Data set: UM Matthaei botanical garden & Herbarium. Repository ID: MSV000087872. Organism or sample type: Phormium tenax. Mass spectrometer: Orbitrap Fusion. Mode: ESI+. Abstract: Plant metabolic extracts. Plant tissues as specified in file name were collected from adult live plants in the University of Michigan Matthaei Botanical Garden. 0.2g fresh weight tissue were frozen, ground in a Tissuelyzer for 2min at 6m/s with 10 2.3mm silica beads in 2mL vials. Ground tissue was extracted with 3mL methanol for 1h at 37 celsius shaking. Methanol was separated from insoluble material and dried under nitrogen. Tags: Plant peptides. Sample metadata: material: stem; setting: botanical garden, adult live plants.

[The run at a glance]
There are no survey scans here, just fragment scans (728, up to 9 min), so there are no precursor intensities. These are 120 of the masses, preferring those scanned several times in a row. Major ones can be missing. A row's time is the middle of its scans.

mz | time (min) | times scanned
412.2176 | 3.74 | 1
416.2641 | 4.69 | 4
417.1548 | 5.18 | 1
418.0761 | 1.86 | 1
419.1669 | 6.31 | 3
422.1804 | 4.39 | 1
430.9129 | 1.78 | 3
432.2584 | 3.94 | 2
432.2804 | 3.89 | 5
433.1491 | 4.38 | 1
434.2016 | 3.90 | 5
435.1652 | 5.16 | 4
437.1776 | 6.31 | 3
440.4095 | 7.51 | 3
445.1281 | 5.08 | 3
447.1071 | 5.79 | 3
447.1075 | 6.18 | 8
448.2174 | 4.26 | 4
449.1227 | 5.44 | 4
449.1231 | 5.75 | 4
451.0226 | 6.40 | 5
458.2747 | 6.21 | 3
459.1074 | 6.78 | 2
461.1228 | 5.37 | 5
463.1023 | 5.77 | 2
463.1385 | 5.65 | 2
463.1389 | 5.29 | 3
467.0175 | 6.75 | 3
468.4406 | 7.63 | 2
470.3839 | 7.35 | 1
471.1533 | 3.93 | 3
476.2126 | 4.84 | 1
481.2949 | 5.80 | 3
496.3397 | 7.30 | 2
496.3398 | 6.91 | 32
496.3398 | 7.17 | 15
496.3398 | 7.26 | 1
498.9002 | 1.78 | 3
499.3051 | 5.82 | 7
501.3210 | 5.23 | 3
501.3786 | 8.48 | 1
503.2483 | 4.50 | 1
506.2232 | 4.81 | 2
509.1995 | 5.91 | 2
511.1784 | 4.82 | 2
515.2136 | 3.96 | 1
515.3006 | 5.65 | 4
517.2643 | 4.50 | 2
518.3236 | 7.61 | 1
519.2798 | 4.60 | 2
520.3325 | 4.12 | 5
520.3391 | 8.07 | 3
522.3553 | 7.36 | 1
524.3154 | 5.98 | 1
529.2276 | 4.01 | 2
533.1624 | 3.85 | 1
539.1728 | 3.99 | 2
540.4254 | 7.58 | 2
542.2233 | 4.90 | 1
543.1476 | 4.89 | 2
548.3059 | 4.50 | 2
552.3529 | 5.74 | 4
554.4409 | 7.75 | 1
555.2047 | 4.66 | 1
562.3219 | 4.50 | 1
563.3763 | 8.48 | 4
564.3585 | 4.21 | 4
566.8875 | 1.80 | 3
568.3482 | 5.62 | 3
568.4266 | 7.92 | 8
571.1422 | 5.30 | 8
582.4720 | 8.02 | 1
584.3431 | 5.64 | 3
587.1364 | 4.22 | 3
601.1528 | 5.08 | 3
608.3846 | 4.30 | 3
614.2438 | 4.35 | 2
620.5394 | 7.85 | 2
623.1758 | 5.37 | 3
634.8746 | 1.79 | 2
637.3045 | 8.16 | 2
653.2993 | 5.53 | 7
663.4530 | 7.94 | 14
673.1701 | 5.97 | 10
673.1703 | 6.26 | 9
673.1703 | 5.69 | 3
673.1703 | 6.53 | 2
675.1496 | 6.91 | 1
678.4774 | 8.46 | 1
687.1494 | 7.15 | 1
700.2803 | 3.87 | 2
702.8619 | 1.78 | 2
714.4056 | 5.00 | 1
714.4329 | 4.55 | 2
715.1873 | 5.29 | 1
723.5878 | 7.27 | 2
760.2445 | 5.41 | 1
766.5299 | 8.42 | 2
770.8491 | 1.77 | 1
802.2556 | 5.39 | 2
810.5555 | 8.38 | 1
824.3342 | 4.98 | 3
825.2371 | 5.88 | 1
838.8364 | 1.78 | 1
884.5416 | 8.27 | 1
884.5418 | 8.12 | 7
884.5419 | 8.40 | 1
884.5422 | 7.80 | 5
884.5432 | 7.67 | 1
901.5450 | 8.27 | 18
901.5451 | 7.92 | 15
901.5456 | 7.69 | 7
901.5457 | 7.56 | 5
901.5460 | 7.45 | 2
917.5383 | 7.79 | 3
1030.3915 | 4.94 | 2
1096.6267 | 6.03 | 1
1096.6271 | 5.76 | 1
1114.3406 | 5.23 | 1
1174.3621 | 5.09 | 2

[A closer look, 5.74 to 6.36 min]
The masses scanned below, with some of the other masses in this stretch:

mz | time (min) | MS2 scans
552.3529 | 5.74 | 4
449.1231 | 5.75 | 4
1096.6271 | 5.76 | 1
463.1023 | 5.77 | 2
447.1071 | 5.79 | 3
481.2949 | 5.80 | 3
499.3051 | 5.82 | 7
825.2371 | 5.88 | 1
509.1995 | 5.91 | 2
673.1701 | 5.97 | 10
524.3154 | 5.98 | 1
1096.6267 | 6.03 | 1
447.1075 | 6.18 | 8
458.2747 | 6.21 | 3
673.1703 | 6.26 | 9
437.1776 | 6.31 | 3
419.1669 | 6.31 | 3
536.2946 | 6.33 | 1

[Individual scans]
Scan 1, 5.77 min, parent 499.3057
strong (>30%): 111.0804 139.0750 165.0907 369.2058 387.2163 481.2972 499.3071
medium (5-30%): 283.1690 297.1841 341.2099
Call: Composition C30H43O6+; not identified further.
Peak assignments:
  499.3071 = precursor
  481.2972 = C30H41O5+ (loss of H2O)
  387.2163 = C23H31O5+
  369.2058 = C23H29O4+
  341.2099 = C22H29O3+
  297.1841 = C20H25O2+
  283.1690 = C19H23O2+
  165.0907 = C10H13O2+
  139.0750 = C8H11O2+
  111.0804 = C7H11O+

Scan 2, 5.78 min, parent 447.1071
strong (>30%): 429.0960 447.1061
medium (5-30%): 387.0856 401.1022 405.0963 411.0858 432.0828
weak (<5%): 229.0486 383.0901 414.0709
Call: Likely formula C25H18O8 ([M+H]+, ion C25H19O8+).
Peak assignments:
  447.1061 = precursor
  432.0828 = C24H16O8+•
  429.0960 = C25H17O7+ (loss of H2O)
  411.0858 = C25H15O6+ (loss of 2 H2O)
  405.0963 = C23H17O7+ (loss of C2H2O)
  401.1022 = C24H17O6+ (loss of CH2O2)
  387.0856 = C23H15O6+ (loss of C2H4O2)
  229.0486 = C13H9O4+

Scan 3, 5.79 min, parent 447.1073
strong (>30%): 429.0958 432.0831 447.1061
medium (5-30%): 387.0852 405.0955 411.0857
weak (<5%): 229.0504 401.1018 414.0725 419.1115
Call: Likely formula C25H18O8 ([M+H]+, ion C25H19O8+).
Peak assignments:
  447.1061 = precursor
  432.0831 = C24H16O8+•
  429.0958 = C25H17O7+ (loss of H2O)
  411.0857 = C25H15O6+ (loss of 2 H2O)
  405.0955 = C23H17O7+ (loss of C2H2O)
  401.1018 = C24H17O6+ (loss of CH2O2)
  387.0852 = C23H15O6+ (loss of C2H4O2)

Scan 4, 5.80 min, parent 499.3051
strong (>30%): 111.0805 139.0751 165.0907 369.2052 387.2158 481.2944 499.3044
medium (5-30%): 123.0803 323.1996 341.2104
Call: Composition C30H43O6+; not identified further.
Peak assignments:
  499.3044 = precursor
  481.2944 = C30H41O5+ (loss of H2O)
  387.2158 = C23H31O5+
  369.2052 = C23H29O4+
  341.2104 = C22H29O3+
  323.1996 = C22H27O2+
  165.0907 = C10H13O2+
  139.0751 = C8H11O2+
  123.0803 = C8H11O+
  111.0805 = C7H11O+

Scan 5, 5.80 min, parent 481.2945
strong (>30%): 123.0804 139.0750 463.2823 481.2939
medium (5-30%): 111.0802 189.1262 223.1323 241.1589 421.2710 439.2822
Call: Tentatively Cucurbitacin D, CC(C)(O)C=CC(=O)C(C)(O)C1C(O)CC2(C)C3CC=C4C(CC(O)C(=O)C4(C)C)C3(C)C(=O)CC12C or a related isomer (C30H44O7, [M+H-2H2O]+). Class: Steroids and steroid derivatives.
Ranked candidates:
  Cucurbitacin D, CC(C)(O)C=CC(=O)C(C)(O)C1C(O)CC2(C)C3CC=C4C(CC(O)C(=O)C4(C)C)C3(C)C(=O)CC12C as [M+H-2H2O]+, p=0.16
  C=C(C)C=CC(=O)C(C)(O)C1C(O)CC2(C)C3CC=C4C(CC(O)C(=O)C4(C)C)C3(C)C(=O)CC12C as [M+H-H2O]+, p=0.15
  not listed, p=0.69
Peak assignments:
  481.2939 = precursor
  463.2823 = C30H39O4+ (loss of H2O)
  241.1589 = C17H21O+
  223.1323 = C13H19O3+
  139.0750 = C8H11O2+
  123.0804 = C8H11O+
  111.0802 = C7H11O+

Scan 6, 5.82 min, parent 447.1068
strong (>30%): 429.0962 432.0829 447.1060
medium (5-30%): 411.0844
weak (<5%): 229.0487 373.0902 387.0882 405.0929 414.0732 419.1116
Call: Likely formula C25H18O8 ([M+H]+, ion C25H19O8+).
Peak assignments:
  447.1060 = precursor
  432.0829 = C24H16O8+•
  429.0962 = C25H17O7+ (loss of H2O)
  387.0882 = C23H15O6+ (loss of C2H4O2)

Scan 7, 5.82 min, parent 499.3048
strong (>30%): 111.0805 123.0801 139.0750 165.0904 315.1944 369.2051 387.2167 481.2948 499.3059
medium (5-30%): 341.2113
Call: Comes out with scan 5, and together they fit one molecule, C30H44O7, as [M+H-2H2O]+ there and [M+H-H2O]+ here. That would make the ion C30H43O6+.
Peak assignments:
  499.3059 = precursor
  481.2948 = C30H41O5+ (loss of H2O)
  387.2167 = C23H31O5+
  369.2051 = C23H29O4+
  341.2113 = C22H29O3+
  315.1944 = C20H27O3+
  165.0904 = C10H13O2+
  139.0750 = C8H11O2+
  123.0801 = C8H11O+
  111.0805 = C7H11O+

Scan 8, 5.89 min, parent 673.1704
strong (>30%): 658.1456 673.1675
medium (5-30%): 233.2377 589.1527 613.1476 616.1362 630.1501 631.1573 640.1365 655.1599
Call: Likely formula C39H28O11 ([M+H]+, ion C39H29O11+).
Ranked candidates for C39H28O11 [M+H]+:
  CC(=O)c1c(C)cc2c(=O)c3c4c(=O)c5c(c(=O)c4c4c(=O)c6cc(C)c(C(C)=O)c(O)c6c(=O)c4c3c(=O)c2c1O)CC(C(C)=O)C(C)C5 (in silico), p=0.09
  CC(=O)c1c(C)cc2c(=O)c3c4c(=O)c5cc(C)c(C(C)=O)c(O)c5c(=O)c4c4c(=O)c5c(c(=O)c4c3c(=O)c2c1O)CC(C)C(C(C)=O)C5 (in silico), p=0.06
  CC(=O)c1c(C)cc2c(=O)c3c(c(=O)c2c1O)c1c(=O)c2c(c(=O)c1c1c(=O)c4cc(C)c(C(C)=O)c(O)c4c(=O)c13)CC(C(C)=O)C(C)C2 (in silico), p=0.04
  not listed, p=0.81
Peak assignments:
  673.1675 = precursor
  658.1456 = C38H26O11+•
  655.1599 = C39H27O10+ (loss of H2O)
  640.1365 = C38H24O10+•
  631.1573 = C37H27O10+ (loss of C2H2O)
  630.1501 = C37H26O10+•
  616.1362 = C36H24O10+•
  613.1476 = C37H25O9+ (loss of C2H4O2)
  589.1527 = C35H25O9+ (loss of C4H4O2)

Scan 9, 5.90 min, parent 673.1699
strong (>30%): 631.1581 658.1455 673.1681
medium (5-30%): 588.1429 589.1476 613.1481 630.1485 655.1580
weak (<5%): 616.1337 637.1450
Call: Likely formula C39H28O11 ([M+H]+, ion C39H29O11+).
Ranked candidates for C39H28O11 [M+H]+:
  CC(=O)c1c(C)cc2c(=O)c3c4c(=O)c5c(c(=O)c4c4c(=O)c6cc(C)c(C(C)=O)c(O)c6c(=O)c4c3c(=O)c2c1O)CC(C(C)=O)C(C)C5 (in silico), p=0.09
  CC(=O)c1c(C)cc2c(=O)c3c4c(=O)c5cc(C)c(C(C)=O)c(O)c5c(=O)c4c4c(=O)c5c(c(=O)c4c3c(=O)c2c1O)CC(C)C(C(C)=O)C5 (in silico), p=0.06
  CC(=O)c1c(C)cc2c(=O)c3c(c(=O)c2c1O)c1c(=O)c2c(c(=O)c1c1c(=O)c4cc(C)c(C(C)=O)c(O)c4c(=O)c13)CC(C(C)=O)C(C)C2 (in silico), p=0.04
  not listed, p=0.81
Peak assignments:
  673.1681 = precursor
  658.1455 = C38H26O11+•
  655.1580 = C39H27O10+ (loss of H2O)
  631.1581 = C37H27O10+ (loss of C2H2O)
  613.1481 = C37H25O9+ (loss of C2H4O2)
  589.1476 = C35H25O9+ (loss of C4H4O2)
  588.1429 = C35H24O9+•

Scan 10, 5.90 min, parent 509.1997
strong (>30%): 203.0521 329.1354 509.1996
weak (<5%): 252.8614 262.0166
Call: Composition C23H34NaO11+; not identified further.
Peak assignments:
  509.1996 = precursor
  329.1354 = C17H22NaO5+
  203.0521 = C6H12NaO6+

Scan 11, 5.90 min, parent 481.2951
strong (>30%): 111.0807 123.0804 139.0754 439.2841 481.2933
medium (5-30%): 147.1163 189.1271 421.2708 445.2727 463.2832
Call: Tentatively Cucurbitacin D, CC(C)(O)C=CC(=O)C(C)(O)C1C(O)CC2(C)C3CC=C4C(CC(O)C(=O)C4(C)C)C3(C)C(=O)CC12C or a related isomer (C30H44O7, [M+H-2H2O]+). Class: Steroids and steroid derivatives.
Ranked candidates:
  Cucurbitacin D, CC(C)(O)C=CC(=O)C(C)(O)C1C(O)CC2(C)C3CC=C4C(CC(O)C(=O)C4(C)C)C3(C)C(=O)CC12C as [M+H-2H2O]+, p=0.16
  C=C(C)C=CC(=O)C(C)(O)C1C(O)CC2(C)C3CC=C4C(CC(O)C(=O)C4(C)C)C3(C)C(=O)CC12C as [M+H-H2O]+, p=0.15
  not listed, p=0.69
Peak assignments:
  481.2933 = precursor
  463.2832 = C30H39O4+ (loss of H2O)
  445.2727 = C30H37O3+ (loss of 2 H2O)
  439.2841 = C28H39O4+ (loss of C2H2O)
  189.1271 = C13H17O+
  147.1163 = C11H15+
  139.0754 = C8H11O2+
  123.0804 = C8H11O+
  111.0807 = C7H11O+

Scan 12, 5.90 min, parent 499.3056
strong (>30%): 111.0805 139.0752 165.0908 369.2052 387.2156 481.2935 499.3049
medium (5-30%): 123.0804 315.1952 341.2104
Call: Appears at about the same time as scan 5, and together they fit one molecule, C30H44O7, as [M+H-2H2O]+ there and [M+H-H2O]+ here. That would make the ion C30H43O6+.
Peak assignments:
  499.3049 = precursor
  481.2935 = C30H41O5+ (loss of H2O)
  387.2156 = C23H31O5+
  369.2052 = C23H29O4+
  341.2104 = C22H29O3+
  315.1952 = C20H27O3+
  165.0908 = C10H13O2+
  139.0752 = C8H11O2+
  123.0804 = C8H11O+
  111.0805 = C7H11O+

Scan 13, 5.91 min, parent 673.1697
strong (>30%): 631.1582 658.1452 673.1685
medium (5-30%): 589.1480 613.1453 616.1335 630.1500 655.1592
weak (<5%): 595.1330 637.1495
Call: Likely formula C39H28O11 ([M+H]+, ion C39H29O11+).
Ranked candidates for C39H28O11 [M+H]+:
  CC(=O)c1c(C)cc2c(=O)c3c4c(=O)c5c(c(=O)c4c4c(=O)c6cc(C)c(C(C)=O)c(O)c6c(=O)c4c3c(=O)c2c1O)CC(C(C)=O)C(C)C5 (in silico), p=0.09
  CC(=O)c1c(C)cc2c(=O)c3c4c(=O)c5cc(C)c(C(C)=O)c(O)c5c(=O)c4c4c(=O)c5c(c(=O)c4c3c(=O)c2c1O)CC(C)C(C(C)=O)C5 (in silico), p=0.06
  CC(=O)c1c(C)cc2c(=O)c3c(c(=O)c2c1O)c1c(=O)c2c(c(=O)c1c1c(=O)c4cc(C)c(C(C)=O)c(O)c4c(=O)c13)CC(C(C)=O)C(C)C2 (in silico), p=0.04
  not listed, p=0.81
Peak assignments:
  673.1685 = precursor
  658.1452 = C38H26O11+•
  655.1592 = C39H27O10+ (loss of H2O)
  637.1495 = C39H25O9+ (loss of 2 H2O)
  631.1582 = C37H27O10+ (loss of C2H2O)
  630.1500 = C37H26O10+•
  589.1480 = C35H25O9+ (loss of C4H4O2)

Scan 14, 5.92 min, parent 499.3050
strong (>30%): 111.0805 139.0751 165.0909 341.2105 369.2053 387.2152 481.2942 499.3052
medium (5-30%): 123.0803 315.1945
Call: Comes out with scan 5, and the two masses fit one molecule, C30H44O7, as [M+H-2H2O]+ there and [M+H-H2O]+ here. That would make the ion C30H43O6+.
Peak assignments:
  499.3052 = precursor
  481.2942 = C30H41O5+ (loss of H2O)
  387.2152 = C23H31O5+
  369.2053 = C23H29O4+
  341.2105 = C22H29O3+
  315.1945 = C20H27O3+
  165.0909 = C10H13O2+
  139.0751 = C8H11O2+
  123.0803 = C8H11O+
  111.0805 = C7H11O+

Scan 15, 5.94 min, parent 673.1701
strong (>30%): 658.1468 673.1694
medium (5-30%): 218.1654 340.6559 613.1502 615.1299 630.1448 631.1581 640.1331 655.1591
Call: Likely formula C39H28O11 ([M+H]+, ion C39H29O11+).
Ranked candidates for C39H28O11 [M+H]+:
  CC(=O)c1c(C)cc2c(=O)c3c4c(=O)c5c(c(=O)c4c4c(=O)c6cc(C)c(C(C)=O)c(O)c6c(=O)c4c3c(=O)c2c1O)CC(C(C)=O)C(C)C5 (in silico), p=0.09
  CC(=O)c1c(C)cc2c(=O)c3c4c(=O)c5cc(C)c(C(C)=O)c(O)c5c(=O)c4c4c(=O)c5c(c(=O)c4c3c(=O)c2c1O)CC(C)C(C(C)=O)C5 (in silico), p=0.06
  CC(=O)c1c(C)cc2c(=O)c3c(c(=O)c2c1O)c1c(=O)c2c(c(=O)c1c1c(=O)c4cc(C)c(C(C)=O)c(O)c4c(=O)c13)CC(C(C)=O)C(C)C2 (in silico), p=0.04
  not listed, p=0.81
Peak assignments:
  673.1694 = precursor
  658.1468 = C38H26O11+•
  655.1591 = C39H27O10+ (loss of H2O)
  631.1581 = C37H27O10+ (loss of C2H2O)
  615.1299 = C36H23O10+ (loss of C3H6O)
  613.1502 = C37H25O9+ (loss of C2H4O2)

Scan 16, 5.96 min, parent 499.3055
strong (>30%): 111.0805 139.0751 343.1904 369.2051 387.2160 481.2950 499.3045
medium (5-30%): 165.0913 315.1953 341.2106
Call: Comes out with scan 5, and together they fit one molecule, C30H44O7, as [M+H-2H2O]+ there and [M+H-H2O]+ here. So this ion is probably C30H43O6+.
Peak assignments:
  499.3045 = precursor
  481.2950 = C30H41O5+ (loss of H2O)
  387.2160 = C23H31O5+
  369.2051 = C23H29O4+
  343.1904 = C21H27O4+
  341.2106 = C22H29O3+
  315.1953 = C20H27O3+
  165.0913 = C10H13O2+
  139.0751 = C8H11O2+
  111.0805 = C7H11O+

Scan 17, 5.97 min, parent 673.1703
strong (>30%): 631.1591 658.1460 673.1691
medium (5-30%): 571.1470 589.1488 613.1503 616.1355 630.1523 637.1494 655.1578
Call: Likely formula C39H28O11 ([M+H]+, ion C39H29O11+).
Ranked candidates for C39H28O11 [M+H]+:
  CC(=O)c1c(C)cc2c(=O)c3c4c(=O)c5c(c(=O)c4c4c(=O)c6cc(C)c(C(C)=O)c(O)c6c(=O)c4c3c(=O)c2c1O)CC(C(C)=O)C(C)C5 (in silico), p=0.09
  CC(=O)c1c(C)cc2c(=O)c3c4c(=O)c5cc(C)c(C(C)=O)c(O)c5c(=O)c4c4c(=O)c5c(c(=O)c4c3c(=O)c2c1O)CC(C)C(C(C)=O)C5 (in silico), p=0.06
  CC(=O)c1c(C)cc2c(=O)c3c(c(=O)c2c1O)c1c(=O)c2c(c(=O)c1c1c(=O)c4cc(C)c(C(C)=O)c(O)c4c(=O)c13)CC(C(C)=O)C(C)C2 (in silico), p=0.04
  not listed, p=0.81
Peak assignments:
  673.1691 = precursor
  658.1460 = C38H26O11+•
  655.1578 = C39H27O10+ (loss of H2O)
  637.1494 = C39H25O9+ (loss of 2 H2O)
  631.1591 = C37H27O10+ (loss of C2H2O)
  630.1523 = C37H26O10+•
  613.1503 = C37H25O9+ (loss of C2H4O2)
  589.1488 = C35H25O9+ (loss of C4H4O2)

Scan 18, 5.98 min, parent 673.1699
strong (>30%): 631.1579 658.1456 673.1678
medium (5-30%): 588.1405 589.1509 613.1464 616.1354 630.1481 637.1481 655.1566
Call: Likely formula C39H28O11 ([M+H]+, ion C39H29O11+).
Ranked candidates for C39H28O11 [M+H]+:
  CC(=O)c1c(C)cc2c(=O)c3c4c(=O)c5c(c(=O)c4c4c(=O)c6cc(C)c(C(C)=O)c(O)c6c(=O)c4c3c(=O)c2c1O)CC(C(C)=O)C(C)C5 (in silico), p=0.09
  CC(=O)c1c(C)cc2c(=O)c3c4c(=O)c5cc(C)c(C(C)=O)c(O)c5c(=O)c4c4c(=O)c5c(c(=O)c4c3c(=O)c2c1O)CC(C)C(C(C)=O)C5 (in silico), p=0.06
  CC(=O)c1c(C)cc2c(=O)c3c(c(=O)c2c1O)c1c(=O)c2c(c(=O)c1c1c(=O)c4cc(C)c(C(C)=O)c(O)c4c(=O)c13)CC(C(C)=O)C(C)C2 (in silico), p=0.04
  not listed, p=0.81
Peak assignments:
  673.1678 = precursor
  658.1456 = C38H26O11+•
  637.1481 = C39H25O9+ (loss of 2 H2O)
  631.1579 = C37H27O10+ (loss of C2H2O)
  616.1354 = C36H24O10+•
  589.1509 = C35H25O9+ (loss of C4H4O2)

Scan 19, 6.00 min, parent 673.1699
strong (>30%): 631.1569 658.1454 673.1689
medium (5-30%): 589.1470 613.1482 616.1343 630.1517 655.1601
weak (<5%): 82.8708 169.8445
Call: Likely formula C39H28O11 ([M+H]+, ion C39H29O11+).
Ranked candidates for C39H28O11 [M+H]+:
  CC(=O)c1c(C)cc2c(=O)c3c4c(=O)c5c(c(=O)c4c4c(=O)c6cc(C)c(C(C)=O)c(O)c6c(=O)c4c3c(=O)c2c1O)CC(C(C)=O)C(C)C5 (in silico), p=0.09
  CC(=O)c1c(C)cc2c(=O)c3c4c(=O)c5cc(C)c(C(C)=O)c(O)c5c(=O)c4c4c(=O)c5c(c(=O)c4c3c(=O)c2c1O)CC(C)C(C(C)=O)C5 (in silico), p=0.06
  CC(=O)c1c(C)cc2c(=O)c3c(c(=O)c2c1O)c1c(=O)c2c(c(=O)c1c1c(=O)c4cc(C)c(C(C)=O)c(O)c4c(=O)c13)CC(C(C)=O)C(C)C2 (in silico), p=0.04
  not listed, p=0.81
Peak assignments:
  673.1689 = precursor
  658.1454 = C38H26O11+•
  655.1601 = C39H27O10+ (loss of H2O)
  613.1482 = C37H25O9+ (loss of C2H4O2)
  589.1470 = C35H25O9+ (loss of C4H4O2)

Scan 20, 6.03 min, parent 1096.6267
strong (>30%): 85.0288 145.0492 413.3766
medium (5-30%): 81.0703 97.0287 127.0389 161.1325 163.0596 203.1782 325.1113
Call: Likely formula C53H90O22 ([M+NH4]+, ion C53H94NO22+).
Peak assignments:
  413.3766 = C29H49O+
  325.1113 = C22H15NO2+•
  163.0596 = C6H11O5+
  161.1325 = C12H17+
  145.0492 = C6H9O4+
  127.0389 = C6H7O3+
  97.0287 = C5H5O2+
  85.0288 = C4H5O2+
  81.0703 = C6H9+

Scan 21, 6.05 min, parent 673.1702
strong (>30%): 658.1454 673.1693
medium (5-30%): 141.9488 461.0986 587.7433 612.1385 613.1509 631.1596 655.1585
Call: Likely formula C39H28O11 ([M+H]+, ion C39H29O11+). This scan alone may not settle the call.
Ranked candidates for C39H28O11 [M+H]+:
  CC(=O)c1c(C)cc2c(=O)c3c4c(=O)c5c(c(=O)c4c4c(=O)c6cc(C)c(C(C)=O)c(O)c6c(=O)c4c3c(=O)c2c1O)CC(C(C)=O)C(C)C5 (in silico), p=0.07
  CC(=O)c1c(C)cc2c(=O)c3c4c(=O)c5cc(C)c(C(C)=O)c(O)c5c(=O)c4c4c(=O)c5c(c(=O)c4c3c(=O)c2c1O)CC(C)C(C(C)=O)C5 (in silico), p=0.05
  CC(=O)c1c(C)cc2c(=O)c3c(c(=O)c2c1O)c1c(=O)c2c(c(=O)c1c1c(=O)c4cc(C)c(C(C)=O)c(O)c4c(=O)c13)CC(C(C)=O)C(C)C2 (in silico), p=0.03
  not listed, p=0.85
Peak assignments:
  673.1693 = precursor
  658.1454 = C38H26O11+•
  655.1585 = C39H27O10+ (loss of H2O)
  631.1596 = C37H27O10+ (loss of C2H2O)
  613.1509 = C37H25O9+ (loss of C2H4O2)

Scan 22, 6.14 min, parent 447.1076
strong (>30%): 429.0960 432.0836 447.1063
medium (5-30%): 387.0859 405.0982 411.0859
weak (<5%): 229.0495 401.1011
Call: Composition C25H19O8+; not identified further.
Peak assignments:
  447.1063 = precursor
  432.0836 = C24H16O8+•
  429.0960 = C25H17O7+ (loss of H2O)
  411.0859 = C25H15O6+ (loss of 2 H2O)
  405.0982 = C23H17O7+ (loss of C2H2O)
  401.1011 = C24H17O6+ (loss of CH2O2)
  387.0859 = C23H15O6+ (loss of C2H4O2)

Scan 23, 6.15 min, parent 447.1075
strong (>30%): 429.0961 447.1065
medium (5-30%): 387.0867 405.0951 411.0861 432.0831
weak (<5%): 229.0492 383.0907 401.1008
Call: Likely formula C25H18O8 ([M+H]+, ion C25H19O8+).
Peak assignments:
  447.1065 = precursor
  432.0831 = C24H16O8+•
  429.0961 = C25H17O7+ (loss of H2O)
  411.0861 = C25H15O6+ (loss of 2 H2O)
  405.0951 = C23H17O7+ (loss of C2H2O)
  401.1008 = C24H17O6+ (loss of CH2O2)
  387.0867 = C23H15O6+ (loss of C2H4O2)

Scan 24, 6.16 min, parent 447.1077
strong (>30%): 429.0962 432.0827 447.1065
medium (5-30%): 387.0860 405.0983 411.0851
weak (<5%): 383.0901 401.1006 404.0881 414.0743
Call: Likely formula C25H18O8 ([M+H]+, ion C25H19O8+).
Peak assignments:
  447.1065 = precursor
  432.0827 = C24H16O8+•
  429.0962 = C25H17O7+ (loss of H2O)
  411.0851 = C25H15O6+ (loss of 2 H2O)
  405.0983 = C23H17O7+ (loss of C2H2O)
  401.1006 = C24H17O6+ (loss of CH2O2)
  387.0860 = C23H15O6+ (loss of C2H4O2)

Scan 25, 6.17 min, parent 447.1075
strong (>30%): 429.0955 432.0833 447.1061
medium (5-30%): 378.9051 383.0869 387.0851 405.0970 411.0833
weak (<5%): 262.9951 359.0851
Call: Ranked ion formulas (unconfirmed): C24H14F3N4O2+ 0.27.

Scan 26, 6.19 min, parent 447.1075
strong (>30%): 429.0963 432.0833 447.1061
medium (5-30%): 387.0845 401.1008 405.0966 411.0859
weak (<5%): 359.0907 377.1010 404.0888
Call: Likely formula C25H18O8 ([M+H]+, ion C25H19O8+).
Peak assignments:
  447.1061 = precursor
  432.0833 = C24H16O8+•
  429.0963 = C25H17O7+ (loss of H2O)
  411.0859 = C25H15O6+ (loss of 2 H2O)
  405.0966 = C23H17O7+ (loss of C2H2O)
  401.1008 = C24H17O6+ (loss of CH2O2)

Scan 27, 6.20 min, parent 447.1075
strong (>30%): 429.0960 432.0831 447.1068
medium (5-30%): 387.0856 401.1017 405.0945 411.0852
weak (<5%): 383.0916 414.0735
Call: Likely formula C25H18O8 ([M+H]+, ion C25H19O8+).
Peak assignments:
  447.1068 = precursor
  432.0831 = C24H16O8+•
  429.0960 = C25H17O7+ (loss of H2O)
  411.0852 = C25H15O6+ (loss of 2 H2O)
  401.1017 = C24H17O6+ (loss of CH2O2)
  387.0856 = C23H15O6+ (loss of C2H4O2)

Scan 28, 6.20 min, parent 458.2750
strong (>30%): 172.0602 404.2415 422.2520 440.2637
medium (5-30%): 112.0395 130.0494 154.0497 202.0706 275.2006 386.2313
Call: Tentative composition C23H40NO8+.
Peak assignments:
  440.2637 = C23H38NO7+ (loss of H2O)
  422.2520 = C23H36NO6+ (loss of 2 H2O)
  386.2313 = C23H32NO4+
  275.2006 = C18H27O2+
  202.0706 = C8H12NO5+
  172.0602 = C7H10NO4+
  154.0497 = C7H8NO3+
  130.0494 = C5H8NO3+
  112.0395 = C5H6NO2+

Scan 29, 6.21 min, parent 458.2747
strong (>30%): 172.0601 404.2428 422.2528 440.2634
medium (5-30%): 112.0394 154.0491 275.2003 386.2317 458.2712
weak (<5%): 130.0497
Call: Tentative composition C23H40NO8+.
Peak assignments:
  458.2712 = precursor
  440.2634 = C23H38NO7+ (loss of H2O)
  422.2528 = C23H36NO6+ (loss of 2 H2O)
  404.2428 = C23H34NO5+ (loss of 3 H2O)
  386.2317 = C23H32NO4+
  275.2003 = C18H27O2+
  172.0601 = C7H10NO4+
  154.0491 = C7H8NO3+
  130.0497 = C5H8NO3+
  112.0394 = C5H6NO2+

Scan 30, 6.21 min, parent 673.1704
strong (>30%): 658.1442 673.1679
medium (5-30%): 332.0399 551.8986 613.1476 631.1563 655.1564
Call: Likely formula C39H28O11 ([M+H]+, ion C39H29O11+). This scan alone may not settle the call.
Ranked candidates for C39H28O11 [M+H]+:
  CC(=O)c1c(C)cc2c(=O)c3c4c(=O)c5c(c(=O)c4c4c(=O)c6cc(C)c(C(C)=O)c(O)c6c(=O)c4c3c(=O)c2c1O)CC(C(C)=O)C(C)C5 (in silico), p=0.07
  CC(=O)c1c(C)cc2c(=O)c3c4c(=O)c5cc(C)c(C(C)=O)c(O)c5c(=O)c4c4c(=O)c5c(c(=O)c4c3c(=O)c2c1O)CC(C)C(C(C)=O)C5 (in silico), p=0.05
  CC(=O)c1c(C)cc2c(=O)c3c(c(=O)c2c1O)c1c(=O)c2c(c(=O)c1c1c(=O)c4cc(C)c(C(C)=O)c(O)c4c(=O)c13)CC(C(C)=O)C(C)C2 (in silico), p=0.03
  not listed, p=0.85
Peak assignments:
  673.1679 = precursor
  658.1442 = C38H26O11+•
  613.1476 = C37H25O9+ (loss of C2H4O2)

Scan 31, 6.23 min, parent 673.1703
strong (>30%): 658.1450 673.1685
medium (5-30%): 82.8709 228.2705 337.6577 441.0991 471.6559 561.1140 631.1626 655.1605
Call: Likely formula C39H28O11 ([M+H]+, ion C39H29O11+). This scan alone may not settle the call.
Ranked candidates for C39H28O11 [M+H]+:
  CC(=O)c1c(C)cc2c(=O)c3c4c(=O)c5c(c(=O)c4c4c(=O)c6cc(C)c(C(C)=O)c(O)c6c(=O)c4c3c(=O)c2c1O)CC(C(C)=O)C(C)C5 (in silico), p=0.07
  CC(=O)c1c(C)cc2c(=O)c3c4c(=O)c5cc(C)c(C(C)=O)c(O)c5c(=O)c4c4c(=O)c5c(c(=O)c4c3c(=O)c2c1O)CC(C)C(C(C)=O)C5 (in silico), p=0.05
  CC(=O)c1c(C)cc2c(=O)c3c(c(=O)c2c1O)c1c(=O)c2c(c(=O)c1c1c(=O)c4cc(C)c(C(C)=O)c(O)c4c(=O)c13)CC(C(C)=O)C(C)C2 (in silico), p=0.03
  not listed, p=0.85
Peak assignments:
  673.1685 = precursor
  658.1450 = C38H26O11+•
  655.1605 = C39H27O10+ (loss of H2O)
  631.1626 = C37H27O10+ (loss of C2H2O)
  441.0991 = C26H17O7+

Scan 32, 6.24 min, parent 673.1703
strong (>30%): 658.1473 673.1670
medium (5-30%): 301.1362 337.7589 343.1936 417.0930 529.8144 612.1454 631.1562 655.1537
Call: Tentative composition C39H29O11+. This scan alone may not settle the call.

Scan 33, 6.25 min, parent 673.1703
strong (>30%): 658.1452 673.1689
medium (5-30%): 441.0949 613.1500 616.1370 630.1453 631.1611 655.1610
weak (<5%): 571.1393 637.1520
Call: Likely formula C39H28O11 ([M+H]+, ion C39H29O11+).
Ranked candidates for C39H28O11 [M+H]+:
  CC(=O)c1c(C)cc2c(=O)c3c4c(=O)c5c(c(=O)c4c4c(=O)c6cc(C)c(C(C)=O)c(O)c6c(=O)c4c3c(=O)c2c1O)CC(C(C)=O)C(C)C5 (in silico), p=0.09
  CC(=O)c1c(C)cc2c(=O)c3c4c(=O)c5cc(C)c(C(C)=O)c(O)c5c(=O)c4c4c(=O)c5c(c(=O)c4c3c(=O)c2c1O)CC(C)C(C(C)=O)C5 (in silico), p=0.06
  CC(=O)c1c(C)cc2c(=O)c3c(c(=O)c2c1O)c1c(=O)c2c(c(=O)c1c1c(=O)c4cc(C)c(C(C)=O)c(O)c4c(=O)c13)CC(C(C)=O)C(C)C2 (in silico), p=0.04
  not listed, p=0.81
Peak assignments:
  673.1689 = precursor
  658.1452 = C38H26O11+•
  655.1610 = C39H27O10+ (loss of H2O)
  637.1520 = C39H25O9+ (loss of 2 H2O)
  631.1611 = C37H27O10+ (loss of C2H2O)
  616.1370 = C36H24O10+•
  613.1500 = C37H25O9+ (loss of C2H4O2)
  571.1393 = C35H23O8+

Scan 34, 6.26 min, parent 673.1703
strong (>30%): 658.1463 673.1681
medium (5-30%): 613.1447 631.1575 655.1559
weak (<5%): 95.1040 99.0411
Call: Likely formula C39H28O11 ([M+H]+, ion C39H29O11+). This scan alone may not settle the call.
Ranked candidates for C39H28O11 [M+H]+:
  CC(=O)c1c(C)cc2c(=O)c3c4c(=O)c5c(c(=O)c4c4c(=O)c6cc(C)c(C(C)=O)c(O)c6c(=O)c4c3c(=O)c2c1O)CC(C(C)=O)C(C)C5 (in silico), p=0.07
  CC(=O)c1c(C)cc2c(=O)c3c4c(=O)c5cc(C)c(C(C)=O)c(O)c5c(=O)c4c4c(=O)c5c(c(=O)c4c3c(=O)c2c1O)CC(C)C(C(C)=O)C5 (in silico), p=0.05
  CC(=O)c1c(C)cc2c(=O)c3c(c(=O)c2c1O)c1c(=O)c2c(c(=O)c1c1c(=O)c4cc(C)c(C(C)=O)c(O)c4c(=O)c13)CC(C(C)=O)C(C)C2 (in silico), p=0.03
  not listed, p=0.85
Peak assignments:
  673.1681 = precursor
  658.1463 = C38H26O11+•
  631.1575 = C37H27O10+ (loss of C2H2O)

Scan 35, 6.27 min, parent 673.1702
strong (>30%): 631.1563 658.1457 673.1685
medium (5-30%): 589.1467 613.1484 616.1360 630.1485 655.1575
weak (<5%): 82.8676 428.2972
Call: Likely formula C39H28O11 ([M+H]+, ion C39H29O11+).
Ranked candidates for C39H28O11 [M+H]+:
  CC(=O)c1c(C)cc2c(=O)c3c4c(=O)c5c(c(=O)c4c4c(=O)c6cc(C)c(C(C)=O)c(O)c6c(=O)c4c3c(=O)c2c1O)CC(C(C)=O)C(C)C5 (in silico), p=0.09
  CC(=O)c1c(C)cc2c(=O)c3c4c(=O)c5cc(C)c(C(C)=O)c(O)c5c(=O)c4c4c(=O)c5c(c(=O)c4c3c(=O)c2c1O)CC(C)C(C(C)=O)C5 (in silico), p=0.06
  CC(=O)c1c(C)cc2c(=O)c3c(c(=O)c2c1O)c1c(=O)c2c(c(=O)c1c1c(=O)c4cc(C)c(C(C)=O)c(O)c4c(=O)c13)CC(C(C)=O)C(C)C2 (in silico), p=0.04
  not listed, p=0.81
Peak assignments:
  673.1685 = precursor
  658.1457 = C38H26O11+•
  655.1575 = C39H27O10+ (loss of H2O)
  616.1360 = C36H24O10+•
  613.1484 = C37H25O9+ (loss of C2H4O2)

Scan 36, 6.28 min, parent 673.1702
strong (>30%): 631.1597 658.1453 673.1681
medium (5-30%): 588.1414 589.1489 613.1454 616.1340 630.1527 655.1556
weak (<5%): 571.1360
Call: Likely formula C39H28O11 ([M+H]+, ion C39H29O11+).
Ranked candidates for C39H28O11 [M+H]+:
  CC(=O)c1c(C)cc2c(=O)c3c4c(=O)c5c(c(=O)c4c4c(=O)c6cc(C)c(C(C)=O)c(O)c6c(=O)c4c3c(=O)c2c1O)CC(C(C)=O)C(C)C5 (in silico), p=0.09
  CC(=O)c1c(C)cc2c(=O)c3c4c(=O)c5cc(C)c(C(C)=O)c(O)c5c(=O)c4c4c(=O)c5c(c(=O)c4c3c(=O)c2c1O)CC(C)C(C(C)=O)C5 (in silico), p=0.06
  CC(=O)c1c(C)cc2c(=O)c3c(c(=O)c2c1O)c1c(=O)c2c(c(=O)c1c1c(=O)c4cc(C)c(C(C)=O)c(O)c4c(=O)c13)CC(C(C)=O)C(C)C2 (in silico), p=0.04
  not listed, p=0.81
Peak assignments:
  673.1681 = precursor
  658.1453 = C38H26O11+•
  631.1597 = C37H27O10+ (loss of C2H2O)
  616.1340 = C36H24O10+•
  589.1489 = C35H25O9+ (loss of C4H4O2)

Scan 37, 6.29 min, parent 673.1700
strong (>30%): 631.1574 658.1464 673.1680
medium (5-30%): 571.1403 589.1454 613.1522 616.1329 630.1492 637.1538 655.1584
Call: Likely formula C39H28O11 ([M+H]+, ion C39H29O11+).
Ranked candidates for C39H28O11 [M+H]+:
  CC(=O)c1c(C)cc2c(=O)c3c4c(=O)c5c(c(=O)c4c4c(=O)c6cc(C)c(C(C)=O)c(O)c6c(=O)c4c3c(=O)c2c1O)CC(C(C)=O)C(C)C5 (in silico), p=0.09
  CC(=O)c1c(C)cc2c(=O)c3c4c(=O)c5cc(C)c(C(C)=O)c(O)c5c(=O)c4c4c(=O)c5c(c(=O)c4c3c(=O)c2c1O)CC(C)C(C(C)=O)C5 (in silico), p=0.06
  CC(=O)c1c(C)cc2c(=O)c3c(c(=O)c2c1O)c1c(=O)c2c(c(=O)c1c1c(=O)c4cc(C)c(C(C)=O)c(O)c4c(=O)c13)CC(C(C)=O)C(C)C2 (in silico), p=0.04
  not listed, p=0.81
Peak assignments:
  673.1680 = precursor
  658.1464 = C38H26O11+•
  655.1584 = C39H27O10+ (loss of H2O)
  631.1574 = C37H27O10+ (loss of C2H2O)
  613.1522 = C37H25O9+ (loss of C2H4O2)
  571.1403 = C35H23O8+

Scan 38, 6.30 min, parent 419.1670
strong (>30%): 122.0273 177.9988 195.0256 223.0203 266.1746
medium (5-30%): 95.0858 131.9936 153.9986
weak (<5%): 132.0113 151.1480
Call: Tentative composition C18H31N2O5S2+.
Ranked candidates for C18H30N2O5S2 [M+H]+:
  CCCC1CCCCCCC(O)C(=O)NC2CSSCC(NC2=O)C(=O)O1, p=0.32
  CCCC1CCCCCC(O)CC(=O)NC2CSSCC(NC2=O)C(=O)O1, p=0.09
  not listed, p=0.59
Peak assignments:
  266.1746 = C15H24NO3+
  177.9988 = C5H8NO2S2+
  153.9986 = C3H8NO2S2+
  151.1480 = C11H19+
  132.0113 = C4H6NO2S+
  122.0273 = C3H8NO2S+
  95.0858 = C7H11+

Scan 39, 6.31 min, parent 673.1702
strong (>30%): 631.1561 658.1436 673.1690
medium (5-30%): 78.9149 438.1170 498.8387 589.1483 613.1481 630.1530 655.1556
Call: Losses from the precursor: C2H4O2 to 613.1481. Ranked ion formulas (unconfirmed): C32H34O14P+ 0.24.

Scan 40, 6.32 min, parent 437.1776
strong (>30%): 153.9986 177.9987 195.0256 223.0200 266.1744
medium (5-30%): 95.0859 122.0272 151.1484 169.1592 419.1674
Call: Likely formula C18H32N2O6S2 ([M+H]+, ion C18H33N2O6S2+). Class: Carboxylic acids and derivatives.
Peak assignments:
  419.1674 = C18H31N2O5S2+ (loss of H2O)
  266.1744 = C15H24NO3+
  223.0200 = C6H11N2O3S2+
  177.9987 = C5H8NO2S2+
  169.1592 = C11H21O+
  153.9986 = C3H8NO2S2+
  151.1484 = C11H19+
  122.0272 = C3H8NO2S+
  95.0859 = C7H11+

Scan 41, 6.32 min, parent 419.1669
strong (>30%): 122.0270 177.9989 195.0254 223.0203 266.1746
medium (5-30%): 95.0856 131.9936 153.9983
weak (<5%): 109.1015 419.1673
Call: Elutes with scan 40, and the two masses fit one molecule, C18H32N2O6S2, as [M+H]+ there and [M+H-H2O]+ here. That would make the ion C18H31N2O5S2+.
Ranked candidates for C18H30N2O5S2 [M+H]+:
  CCCC1CCCCCCC(O)C(=O)NC2CSSCC(NC2=O)C(=O)O1, p=0.32
  CCCC1CCCCCC(O)CC(=O)NC2CSSCC(NC2=O)C(=O)O1, p=0.09
  not listed, p=0.59
Peak assignments:
  419.1673 = precursor
  266.1746 = C15H24NO3+
  195.0254 = C5H11N2O2S2+
  177.9989 = C5H8NO2S2+
  153.9983 = C3H8NO2S2+
  122.0270 = C3H8NO2S+
  109.1015 = C8H13+
  95.0856 = C7H11+

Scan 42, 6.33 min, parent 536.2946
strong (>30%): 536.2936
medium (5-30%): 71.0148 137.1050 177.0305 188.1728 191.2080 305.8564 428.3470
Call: Composition C25H43N3NaO8+; not identified further. This ion alone may not settle the call.

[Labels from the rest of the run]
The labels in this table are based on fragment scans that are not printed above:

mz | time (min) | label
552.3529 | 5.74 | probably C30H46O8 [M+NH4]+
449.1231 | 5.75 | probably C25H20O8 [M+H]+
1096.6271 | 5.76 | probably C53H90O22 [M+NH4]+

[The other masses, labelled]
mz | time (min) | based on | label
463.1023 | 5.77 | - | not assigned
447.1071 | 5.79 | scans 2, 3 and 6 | probably C25H18O8 [M+H]+
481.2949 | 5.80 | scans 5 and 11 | tentatively Cucurbitacin D or an isomer, C30H44O7 [M+H-2H2O]+
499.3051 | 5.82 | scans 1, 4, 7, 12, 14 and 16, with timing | probably [M+H-H2O]+ of the molecule that gives 481.2949 (tentatively Cucurbitacin D or an isomer)
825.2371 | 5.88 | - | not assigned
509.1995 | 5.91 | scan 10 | C23H34NaO11+
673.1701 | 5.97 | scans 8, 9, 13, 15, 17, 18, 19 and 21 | probably C39H28O11 [M+H]+
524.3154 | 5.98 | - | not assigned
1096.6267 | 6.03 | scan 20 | probably C53H90O22 [M+NH4]+
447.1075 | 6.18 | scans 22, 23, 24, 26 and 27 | probably C25H18O8 [M+H]+
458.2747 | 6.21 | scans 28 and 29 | tentatively C23H40NO8+
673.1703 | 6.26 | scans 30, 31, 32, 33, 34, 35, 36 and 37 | probably C39H28O11 [M+H]+
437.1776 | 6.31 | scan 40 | probably C18H32N2O6S2 [M+H]+
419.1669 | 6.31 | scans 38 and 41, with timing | probably [M+H-H2O]+ of the molecule that gives 437.1776 (C18H32N2O6S2)
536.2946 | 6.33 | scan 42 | probably C25H43N3NaO8+

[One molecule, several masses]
- At 5.80 min, 2 masses probably come from one molecule, tentatively Cucurbitacin D or an isomer (C30H44O7): 481.2949 [M+H-2H2O]+ and 499.3051 [M+H-H2O]+.
- At 6.31 min, 2 masses probably come from one molecule, C18H32N2O6S2: 437.1776 [M+H]+ and 419.1669 [M+H-H2O]+.